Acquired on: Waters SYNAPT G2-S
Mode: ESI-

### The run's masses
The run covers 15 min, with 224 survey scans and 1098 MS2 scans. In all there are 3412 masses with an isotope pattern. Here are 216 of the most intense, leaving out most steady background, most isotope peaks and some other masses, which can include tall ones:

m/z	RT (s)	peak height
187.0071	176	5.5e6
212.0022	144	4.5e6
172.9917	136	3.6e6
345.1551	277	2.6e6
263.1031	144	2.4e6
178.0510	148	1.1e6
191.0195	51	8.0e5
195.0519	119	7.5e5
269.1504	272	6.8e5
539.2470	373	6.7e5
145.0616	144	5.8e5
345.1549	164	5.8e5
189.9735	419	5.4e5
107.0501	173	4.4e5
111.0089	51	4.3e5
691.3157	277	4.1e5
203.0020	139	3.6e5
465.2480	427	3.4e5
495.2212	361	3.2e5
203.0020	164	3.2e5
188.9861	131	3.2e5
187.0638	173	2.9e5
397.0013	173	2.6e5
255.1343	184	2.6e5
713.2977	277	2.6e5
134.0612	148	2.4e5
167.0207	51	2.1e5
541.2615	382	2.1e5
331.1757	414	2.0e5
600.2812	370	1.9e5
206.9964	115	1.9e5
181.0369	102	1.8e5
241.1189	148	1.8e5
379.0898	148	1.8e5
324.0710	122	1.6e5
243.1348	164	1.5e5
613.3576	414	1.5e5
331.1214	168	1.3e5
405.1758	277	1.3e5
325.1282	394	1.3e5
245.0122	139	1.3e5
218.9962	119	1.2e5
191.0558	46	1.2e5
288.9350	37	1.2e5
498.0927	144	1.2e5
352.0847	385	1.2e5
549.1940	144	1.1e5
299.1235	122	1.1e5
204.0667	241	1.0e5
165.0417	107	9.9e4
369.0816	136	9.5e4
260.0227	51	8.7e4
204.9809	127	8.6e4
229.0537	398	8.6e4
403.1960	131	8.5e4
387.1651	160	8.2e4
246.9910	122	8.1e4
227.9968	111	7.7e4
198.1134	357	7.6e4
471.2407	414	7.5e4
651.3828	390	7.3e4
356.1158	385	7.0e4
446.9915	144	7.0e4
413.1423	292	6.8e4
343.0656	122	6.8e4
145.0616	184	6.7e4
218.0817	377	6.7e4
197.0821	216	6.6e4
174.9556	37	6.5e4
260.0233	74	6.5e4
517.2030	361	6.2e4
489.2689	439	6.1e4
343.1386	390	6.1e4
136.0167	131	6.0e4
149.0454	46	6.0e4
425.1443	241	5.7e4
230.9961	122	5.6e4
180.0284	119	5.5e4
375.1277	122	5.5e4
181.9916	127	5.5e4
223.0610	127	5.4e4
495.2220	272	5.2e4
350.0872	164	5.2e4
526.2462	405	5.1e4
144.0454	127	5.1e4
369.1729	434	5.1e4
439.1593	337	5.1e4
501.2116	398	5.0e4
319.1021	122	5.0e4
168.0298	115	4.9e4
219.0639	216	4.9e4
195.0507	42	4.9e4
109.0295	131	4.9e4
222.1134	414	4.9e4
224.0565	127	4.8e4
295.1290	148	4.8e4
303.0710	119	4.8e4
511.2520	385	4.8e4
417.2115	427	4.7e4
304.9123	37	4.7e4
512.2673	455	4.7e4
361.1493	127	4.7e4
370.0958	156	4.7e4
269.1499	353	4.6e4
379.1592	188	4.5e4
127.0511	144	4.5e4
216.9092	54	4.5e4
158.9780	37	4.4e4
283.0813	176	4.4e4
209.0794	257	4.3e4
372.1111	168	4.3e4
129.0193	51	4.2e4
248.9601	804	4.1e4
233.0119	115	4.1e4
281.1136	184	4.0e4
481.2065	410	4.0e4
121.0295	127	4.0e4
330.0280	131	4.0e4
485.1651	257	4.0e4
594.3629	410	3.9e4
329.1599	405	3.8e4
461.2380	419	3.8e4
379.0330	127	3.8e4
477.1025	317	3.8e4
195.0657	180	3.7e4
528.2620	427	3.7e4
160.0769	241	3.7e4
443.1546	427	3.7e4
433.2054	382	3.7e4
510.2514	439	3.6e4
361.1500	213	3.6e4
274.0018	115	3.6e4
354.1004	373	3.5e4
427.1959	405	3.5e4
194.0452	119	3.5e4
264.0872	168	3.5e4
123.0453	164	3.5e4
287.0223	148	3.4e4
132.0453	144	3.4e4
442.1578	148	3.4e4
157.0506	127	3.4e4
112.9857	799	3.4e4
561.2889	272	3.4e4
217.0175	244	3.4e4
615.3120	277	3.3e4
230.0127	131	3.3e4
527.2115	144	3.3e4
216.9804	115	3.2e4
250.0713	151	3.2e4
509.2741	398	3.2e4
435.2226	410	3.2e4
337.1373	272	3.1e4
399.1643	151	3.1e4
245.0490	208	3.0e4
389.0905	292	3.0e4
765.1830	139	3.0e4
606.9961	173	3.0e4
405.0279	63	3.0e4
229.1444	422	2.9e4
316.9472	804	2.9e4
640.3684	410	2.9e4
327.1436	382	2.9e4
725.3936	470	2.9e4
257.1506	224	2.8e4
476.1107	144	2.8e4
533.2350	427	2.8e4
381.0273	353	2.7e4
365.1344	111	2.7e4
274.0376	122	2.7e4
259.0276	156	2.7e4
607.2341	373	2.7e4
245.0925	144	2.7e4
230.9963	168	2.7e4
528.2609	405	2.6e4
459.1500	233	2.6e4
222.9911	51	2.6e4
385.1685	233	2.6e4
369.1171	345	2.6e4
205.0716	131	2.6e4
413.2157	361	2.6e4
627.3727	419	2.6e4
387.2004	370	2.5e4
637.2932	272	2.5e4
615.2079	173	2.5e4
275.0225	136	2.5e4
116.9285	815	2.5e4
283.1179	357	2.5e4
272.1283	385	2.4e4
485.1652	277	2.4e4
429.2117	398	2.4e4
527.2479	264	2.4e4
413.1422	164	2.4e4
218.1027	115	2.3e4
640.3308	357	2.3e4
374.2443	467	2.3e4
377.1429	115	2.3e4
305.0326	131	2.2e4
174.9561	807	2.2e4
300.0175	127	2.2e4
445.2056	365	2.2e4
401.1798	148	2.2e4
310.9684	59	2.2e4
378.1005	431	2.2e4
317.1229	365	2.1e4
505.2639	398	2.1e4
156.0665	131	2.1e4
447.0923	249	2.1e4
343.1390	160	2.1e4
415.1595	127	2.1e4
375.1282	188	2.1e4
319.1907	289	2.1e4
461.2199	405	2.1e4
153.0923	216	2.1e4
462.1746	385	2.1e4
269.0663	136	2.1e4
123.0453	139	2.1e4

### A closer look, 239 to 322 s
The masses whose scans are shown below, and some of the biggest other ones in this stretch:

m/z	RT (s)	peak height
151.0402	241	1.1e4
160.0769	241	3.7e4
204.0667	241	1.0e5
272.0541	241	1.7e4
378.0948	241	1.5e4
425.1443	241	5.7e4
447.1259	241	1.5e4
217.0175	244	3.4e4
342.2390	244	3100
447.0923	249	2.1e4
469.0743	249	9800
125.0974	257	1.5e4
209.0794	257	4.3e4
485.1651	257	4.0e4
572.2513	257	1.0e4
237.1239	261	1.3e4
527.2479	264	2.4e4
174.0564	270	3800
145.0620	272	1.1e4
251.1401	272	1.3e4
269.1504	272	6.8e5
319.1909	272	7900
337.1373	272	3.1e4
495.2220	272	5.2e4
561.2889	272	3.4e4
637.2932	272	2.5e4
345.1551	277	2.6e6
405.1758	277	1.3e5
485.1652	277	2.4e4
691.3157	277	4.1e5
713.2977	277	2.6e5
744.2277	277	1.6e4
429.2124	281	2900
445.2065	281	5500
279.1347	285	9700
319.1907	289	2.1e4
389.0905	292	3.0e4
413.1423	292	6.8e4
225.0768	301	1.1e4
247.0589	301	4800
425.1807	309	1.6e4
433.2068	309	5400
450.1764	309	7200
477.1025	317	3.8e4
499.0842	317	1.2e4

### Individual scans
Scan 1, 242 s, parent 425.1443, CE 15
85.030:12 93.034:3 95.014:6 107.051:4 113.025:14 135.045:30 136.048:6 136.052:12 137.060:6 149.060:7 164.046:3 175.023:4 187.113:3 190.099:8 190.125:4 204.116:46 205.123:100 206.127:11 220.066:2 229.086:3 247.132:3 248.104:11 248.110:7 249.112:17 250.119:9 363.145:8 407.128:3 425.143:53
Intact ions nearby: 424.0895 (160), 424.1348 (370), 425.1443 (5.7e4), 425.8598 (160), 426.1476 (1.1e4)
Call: Likely formula C20H26O10 ([M-H]-, ion C20H25O10-). Estimated probability 0.94. Class: Organooxygen compounds.
Annotated peaks:
85.030 C4H5O2-
95.014 C5H3O2-
107.051 C7H7O-
113.025 C5H5O3-
135.045 C8H7O2-
137.060 C8H9O2-
149.060 C9H9O2-
205.123 C13H17O2-
249.112 C14H17O4-
363.145 C19H23O7- (CH2O3 lost)
425.143 C20H25O10- (precursor)
Candidates for C20H26O10 [M-H]-, with the chance of each:
delta-CEHC glucuronide, Cc1cc(OC2OC(C(=O)O)C(O)C(O)C2O)cc2c1OC(C)(CCC(=O)O)CC2 (0.43)
CC(=CCC(=O)O)CCc1cc(O)c(C)cc1OC1OC(C(=O)O)C(O)C(O)C1O (in silico) (0.04)
other (0.53)

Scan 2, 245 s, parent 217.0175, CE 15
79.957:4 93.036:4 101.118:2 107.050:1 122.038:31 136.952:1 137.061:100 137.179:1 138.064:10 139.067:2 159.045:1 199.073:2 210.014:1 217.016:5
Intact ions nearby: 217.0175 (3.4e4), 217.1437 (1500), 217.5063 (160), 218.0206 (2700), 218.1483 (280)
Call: Likely formula C8H10O5S ([M-H]-, ion C8H9O5S-). Estimated probability 0.99. Class: Organic sulfuric acids and derivatives.
Annotated peaks:
137.061 C8H9O2- (SO3 lost)
217.016 C8H9O5S- (precursor)
Candidates for C8H10O5S [M-H]-, with the chance of each:
(5-ethyl-2-hydroxyphenyl)oxidanesulfonic acid, CCc1ccc(O)c(OS(=O)(=O)O)c1 (0.18)
2-methoxy-4-methylphenol sulfate, COc1cc(C)ccc1OS(=O)(=O)O (0.06)
(4-ethyl-2-hydroxyphenyl) hydrogen sulfate, CCc1ccc(OS(=O)(=O)O)c(O)c1 (in silico) (0.04)
other (0.72)

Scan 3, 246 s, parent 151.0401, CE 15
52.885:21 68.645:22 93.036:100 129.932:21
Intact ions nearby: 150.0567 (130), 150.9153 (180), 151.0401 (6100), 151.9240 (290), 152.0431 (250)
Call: Ion formula C8H7O3-; adduct and structure open. May be an in-source fragment. Estimated probability 0.95.
Annotated peaks:
93.036 C6H5O- (C2H2O2 lost)

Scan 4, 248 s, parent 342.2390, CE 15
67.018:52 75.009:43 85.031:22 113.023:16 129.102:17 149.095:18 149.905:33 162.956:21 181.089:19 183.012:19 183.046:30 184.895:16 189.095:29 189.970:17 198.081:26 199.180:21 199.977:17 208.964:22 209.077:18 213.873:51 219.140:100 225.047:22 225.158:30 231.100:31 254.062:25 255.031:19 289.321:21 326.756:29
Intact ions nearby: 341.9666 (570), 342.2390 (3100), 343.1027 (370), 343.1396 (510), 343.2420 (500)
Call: No formula scored well. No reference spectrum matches.

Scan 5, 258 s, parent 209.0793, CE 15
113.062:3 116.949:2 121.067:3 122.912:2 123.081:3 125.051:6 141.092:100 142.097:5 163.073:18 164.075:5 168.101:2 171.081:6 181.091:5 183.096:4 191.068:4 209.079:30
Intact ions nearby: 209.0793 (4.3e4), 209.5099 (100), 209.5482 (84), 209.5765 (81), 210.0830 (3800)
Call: Ion formula C9H14NaO4-; adduct and structure open. This ion alone may not settle the call. Estimated probability 0.98.
Annotated peaks:
141.092 C8H13O2- (CHNaO2 lost)
163.073 C8H12NaO2- (CH2O2 lost)
209.079 C9H14NaO4- (precursor)

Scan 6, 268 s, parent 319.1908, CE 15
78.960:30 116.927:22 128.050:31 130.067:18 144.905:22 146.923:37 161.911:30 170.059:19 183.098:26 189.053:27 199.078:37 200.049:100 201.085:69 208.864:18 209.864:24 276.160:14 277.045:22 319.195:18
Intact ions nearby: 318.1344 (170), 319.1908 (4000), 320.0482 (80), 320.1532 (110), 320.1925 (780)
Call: Tentative composition C19H27O4-. A better scan would help confirm this. Much of the strong signal is not assigned to this ion.

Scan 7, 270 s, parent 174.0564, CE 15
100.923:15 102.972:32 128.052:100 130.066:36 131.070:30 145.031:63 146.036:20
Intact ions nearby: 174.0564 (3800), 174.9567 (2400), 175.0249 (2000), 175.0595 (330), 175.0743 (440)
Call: Ion formula C10H8NO2-; adduct and structure open. Much of the strong signal is not assigned to this ion.

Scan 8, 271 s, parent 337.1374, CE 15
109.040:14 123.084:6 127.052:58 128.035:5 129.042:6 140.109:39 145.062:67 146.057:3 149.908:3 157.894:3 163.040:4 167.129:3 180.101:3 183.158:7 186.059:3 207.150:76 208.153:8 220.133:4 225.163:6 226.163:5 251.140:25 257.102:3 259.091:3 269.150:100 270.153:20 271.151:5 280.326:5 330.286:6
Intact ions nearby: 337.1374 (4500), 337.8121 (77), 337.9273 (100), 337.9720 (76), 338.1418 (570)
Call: Likely formula C13H22N2O4 ([M-H+HCOONa]-, ion C14H22N2NaO6-). Estimated probability 0.93. Class: Carboxylic acids and derivatives. This ion alone may not settle the call.
Annotated peaks:
109.040 C5H5N2O-
128.035 C5H6NO3-
140.109 C8H14NO-
145.062 C5H9N2O3-
163.040 C9H7O3-
207.150 C12H19N2O-

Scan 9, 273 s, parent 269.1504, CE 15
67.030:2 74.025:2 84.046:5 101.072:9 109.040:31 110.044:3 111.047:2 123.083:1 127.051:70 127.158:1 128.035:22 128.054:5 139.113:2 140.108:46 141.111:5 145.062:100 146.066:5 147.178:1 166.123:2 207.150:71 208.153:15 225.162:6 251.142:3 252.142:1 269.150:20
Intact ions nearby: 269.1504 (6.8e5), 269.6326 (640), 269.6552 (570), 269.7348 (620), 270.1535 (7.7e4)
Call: Comes out with scan 8, and together they fit one molecule, C13H22N2O4, as [M-H+HCOONa]- there and [M-H]- here. So this ion is probably C13H21N2O4-.
Annotated peaks:
84.046 C4H6NO-
101.072 C4H9N2O-
109.040 C5H5N2O-
127.051 C5H7N2O2-
128.035 C5H6NO3-
140.108 C8H14NO-
145.062 C5H9N2O3-
207.150 C12H19N2O- (CH2O3 lost)
225.162 C12H21N2O2- (CO2 lost)
269.150 C13H21N2O4- (precursor)

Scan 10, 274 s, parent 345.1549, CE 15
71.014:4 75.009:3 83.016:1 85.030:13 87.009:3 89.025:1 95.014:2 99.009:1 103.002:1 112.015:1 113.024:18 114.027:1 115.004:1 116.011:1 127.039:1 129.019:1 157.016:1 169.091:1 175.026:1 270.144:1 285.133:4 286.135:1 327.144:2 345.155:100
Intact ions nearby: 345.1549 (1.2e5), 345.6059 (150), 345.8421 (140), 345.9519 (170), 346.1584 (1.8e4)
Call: Ion formula C16H25O8-; adduct and structure open. Estimated probability 1.00.
Annotated peaks:
71.014 C3H3O2-
75.009 C2H3O3-
85.030 C4H5O2-
87.009 C3H3O3-
89.025 C3H5O3-
95.014 C5H3O2-
99.009 C4H3O3-
113.024 C5H5O3-
175.026 C6H7O6-
285.133 C14H21O6- (C2H4O2 lost)
327.144 C16H23O7- (H2O lost)
345.155 C16H25O8- (precursor)

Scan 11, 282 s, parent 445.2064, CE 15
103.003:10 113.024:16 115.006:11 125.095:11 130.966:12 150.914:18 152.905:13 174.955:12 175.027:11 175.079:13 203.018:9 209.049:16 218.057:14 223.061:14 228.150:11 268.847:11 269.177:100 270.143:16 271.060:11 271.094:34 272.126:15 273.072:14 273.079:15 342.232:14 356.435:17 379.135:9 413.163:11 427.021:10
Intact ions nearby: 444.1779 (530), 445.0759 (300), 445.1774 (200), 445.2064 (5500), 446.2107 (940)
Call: Neutral losses: C6H8O6 to 269.177. No formula scored well. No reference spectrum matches.

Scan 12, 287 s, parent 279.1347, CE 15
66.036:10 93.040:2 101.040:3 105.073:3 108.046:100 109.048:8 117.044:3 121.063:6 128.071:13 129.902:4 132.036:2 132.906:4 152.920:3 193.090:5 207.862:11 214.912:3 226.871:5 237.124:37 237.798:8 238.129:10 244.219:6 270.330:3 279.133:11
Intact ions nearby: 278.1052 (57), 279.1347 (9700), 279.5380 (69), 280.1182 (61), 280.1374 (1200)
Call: Neutral losses: C2H2O to 237.124. Formula candidates: C14H19N2O4-, score 0.73. Top candidate: [M-H]- of C14H20N2O4. Under C14H19N2O4-: fragment formulas: 237.124 C12H17N2O3-, 128.071 C6H10NO2-, 121.063 C3H9N2O3-, 108.046 C6H6NO-, 66.036 C4H4N-. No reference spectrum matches.

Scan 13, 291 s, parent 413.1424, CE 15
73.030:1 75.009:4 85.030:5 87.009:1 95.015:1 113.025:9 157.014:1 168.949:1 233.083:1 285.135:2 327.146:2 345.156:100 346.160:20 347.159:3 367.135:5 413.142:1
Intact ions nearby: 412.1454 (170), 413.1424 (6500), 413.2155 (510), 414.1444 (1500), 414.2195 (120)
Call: Ion formula C17H26NaO10-; adduct and structure open. This ion alone may not settle the call. Estimated probability 0.97.
Annotated peaks:
85.030 C4H5O2-
113.025 C5H5O3-
367.135 C16H24NaO8- (CH2O2 lost)
413.142 C17H26NaO10- (precursor)

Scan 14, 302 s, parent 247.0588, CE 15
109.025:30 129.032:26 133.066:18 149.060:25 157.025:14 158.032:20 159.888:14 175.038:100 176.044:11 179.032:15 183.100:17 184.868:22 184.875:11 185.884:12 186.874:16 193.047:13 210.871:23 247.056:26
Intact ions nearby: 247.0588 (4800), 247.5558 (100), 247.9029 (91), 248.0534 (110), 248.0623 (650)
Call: Ion formula C11H12NaO5-; adduct and structure open. This ion alone may not settle the call. Estimated probability 0.94.
Annotated peaks:
129.032 C7H6NaO-
133.066 C9H9O-
175.038 C8H8NaO3- (C3H4O2 lost)
179.032 C7H8NaO4- (C4H4O lost)
193.047 C8H10NaO4- (C3H2O lost)
247.056 C11H12NaO5- (precursor)

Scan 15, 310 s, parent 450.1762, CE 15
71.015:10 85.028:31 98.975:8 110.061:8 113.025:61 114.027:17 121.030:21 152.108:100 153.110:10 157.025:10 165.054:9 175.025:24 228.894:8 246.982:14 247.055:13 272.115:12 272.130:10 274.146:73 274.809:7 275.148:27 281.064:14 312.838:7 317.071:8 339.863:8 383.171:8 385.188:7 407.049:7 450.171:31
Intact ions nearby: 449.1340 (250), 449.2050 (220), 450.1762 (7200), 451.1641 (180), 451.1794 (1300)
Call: Ion formula C22H28NO9-; adduct and structure open. Estimated probability 0.93. Class: Organooxygen compounds.
Annotated peaks:
71.015 C3H3O2-
85.028 C4H5O2-
110.061 C6H8NO-
113.025 C5H5O3-
121.030 C7H5O2-
152.108 C9H14NO-
175.025 C6H7O6-
272.115 C12H18NO6-
272.130 C16H18NO3-
274.146 C16H20NO3-
383.171 C19H27O8- (C3HNO lost)

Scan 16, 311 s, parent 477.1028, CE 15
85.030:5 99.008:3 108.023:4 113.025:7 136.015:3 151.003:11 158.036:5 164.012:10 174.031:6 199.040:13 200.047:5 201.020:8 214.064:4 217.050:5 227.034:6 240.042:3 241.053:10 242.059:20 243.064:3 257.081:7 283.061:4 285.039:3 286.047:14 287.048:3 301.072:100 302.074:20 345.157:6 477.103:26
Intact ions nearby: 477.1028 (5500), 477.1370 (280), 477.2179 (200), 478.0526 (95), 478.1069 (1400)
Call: Likely formula C22H22O12 ([M-H]-, ion C22H21O12-). Estimated probability 0.92.
Annotated peaks:
85.030 C4H5O2-
113.025 C5H5O3-
199.040 C12H7O3-
217.050 C12H9O4-
227.034 C13H7O4-
241.053 C14H9O4-
257.081 C15H13O4-
283.061 C16H11O5-
301.072 C16H13O6-
477.103 C22H21O12- (precursor)
Candidates for C22H22O12 [M-H]-, with the chance of each:
Hesperetin 7-O-glucuronide, COc1ccc(C2CC(=O)c3c(O)cc(OC4OC(C(=O)O)C(O)C(O)C4O)cc3O2)cc1O (0.10)
other (0.90)

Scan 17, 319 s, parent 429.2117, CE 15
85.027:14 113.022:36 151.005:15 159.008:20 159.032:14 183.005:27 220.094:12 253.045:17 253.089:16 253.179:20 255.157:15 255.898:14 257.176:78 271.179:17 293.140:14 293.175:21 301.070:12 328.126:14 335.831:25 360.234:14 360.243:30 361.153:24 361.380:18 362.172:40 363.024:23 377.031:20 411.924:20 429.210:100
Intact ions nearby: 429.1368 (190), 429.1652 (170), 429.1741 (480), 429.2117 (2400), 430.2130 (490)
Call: Neutral losses: C6H8O6 to 253.179. No formula scored well. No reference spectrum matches.

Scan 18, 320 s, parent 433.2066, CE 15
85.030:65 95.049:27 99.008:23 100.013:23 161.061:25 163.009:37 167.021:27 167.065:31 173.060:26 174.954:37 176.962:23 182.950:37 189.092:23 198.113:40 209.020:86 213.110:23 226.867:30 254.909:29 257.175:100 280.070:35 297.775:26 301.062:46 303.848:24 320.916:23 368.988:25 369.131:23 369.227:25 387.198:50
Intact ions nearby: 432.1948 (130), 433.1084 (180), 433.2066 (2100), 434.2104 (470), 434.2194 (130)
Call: Neutral losses: C6H8O6 to 257.175. No formula scored well. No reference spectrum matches.

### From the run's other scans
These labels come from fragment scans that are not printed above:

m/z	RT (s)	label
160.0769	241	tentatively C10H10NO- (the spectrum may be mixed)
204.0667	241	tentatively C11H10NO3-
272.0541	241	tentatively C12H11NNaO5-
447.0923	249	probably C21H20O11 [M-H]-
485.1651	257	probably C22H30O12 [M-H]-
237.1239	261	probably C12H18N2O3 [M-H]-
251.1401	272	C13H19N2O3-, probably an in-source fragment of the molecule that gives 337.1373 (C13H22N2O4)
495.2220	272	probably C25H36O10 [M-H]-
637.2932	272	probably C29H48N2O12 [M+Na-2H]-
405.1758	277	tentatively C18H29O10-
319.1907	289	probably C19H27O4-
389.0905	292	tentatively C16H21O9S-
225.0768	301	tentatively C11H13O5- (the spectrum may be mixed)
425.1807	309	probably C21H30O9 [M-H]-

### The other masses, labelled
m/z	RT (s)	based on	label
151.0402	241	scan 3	probably C8H7O3-
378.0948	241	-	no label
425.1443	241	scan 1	probably C20H26O10 [M-H]-
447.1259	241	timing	probably [M+Na-2H]- of the molecule that gives 425.1443 (C20H26O10)
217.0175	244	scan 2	probably C8H10O5S [M-H]-
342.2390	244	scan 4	no label
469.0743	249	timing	probably [M+Na-2H]- of the molecule that gives 447.0923 (C21H20O11)
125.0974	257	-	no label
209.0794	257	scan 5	probably C9H14NaO4-
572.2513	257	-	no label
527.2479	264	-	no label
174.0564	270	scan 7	probably C10H8NO2- (the spectrum may be mixed)
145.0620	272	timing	probably an in-source fragment of the molecule that gives 337.1373 (C13H22N2O4)
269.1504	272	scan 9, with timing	probably [M-H]- of the molecule that gives 337.1373 (C13H22N2O4)
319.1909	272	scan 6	tentatively C19H27O4- (the spectrum may be mixed)
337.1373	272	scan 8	probably C13H22N2O4 [M-H+HCOONa]-
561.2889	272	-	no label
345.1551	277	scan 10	C16H25O8-, which with 691.3157 and 713.2977 fits [M-H]- of C16H26O8
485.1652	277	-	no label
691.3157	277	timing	probably [2M-H]- of the molecule that gives 345.1551 (C16H26O8)
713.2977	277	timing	probably [2M+Na-2H]- of the molecule that gives 345.1551 (C16H26O8)
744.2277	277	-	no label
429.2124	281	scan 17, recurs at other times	no label (perhaps background, or a peak's tail)
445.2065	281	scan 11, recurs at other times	no label (perhaps background, or a peak's tail)
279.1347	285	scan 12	no label
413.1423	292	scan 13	probably C17H26NaO10-
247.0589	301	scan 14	probably C11H12NaO5-
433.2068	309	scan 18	no label
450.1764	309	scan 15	C22H28NO9-
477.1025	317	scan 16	probably C22H22O12 [M-H]-
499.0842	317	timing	probably [M+Na-2H]- of the molecule that gives 477.1025 (C22H22O12)

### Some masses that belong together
- At 241 s, 2 masses probably come from one molecule, C20H26O10: 425.1443 [M-H]- and 447.1259 [M+Na-2H]-.
- At 249 s, 2 masses probably come from one molecule, C21H20O11: 447.0923 [M-H]- and 469.0743 [M+Na-2H]-.
- At 272 s, 4 masses probably come from one molecule, C13H22N2O4: 337.1373 [M-H+HCOONa]-, 269.1504 [M-H]-, 145.0620 fragment and 251.1401 fragment.
- At 277 s, 3 masses probably come from one molecule, C16H26O8: 345.1551 [M-H]-, 691.3157 [2M-H]- and 713.2977 [2M+Na-2H]-.
- At 317 s, 2 masses probably come from one molecule, C22H22O12: 477.1025 [M-H]- and 499.0842 [M+Na-2H]-.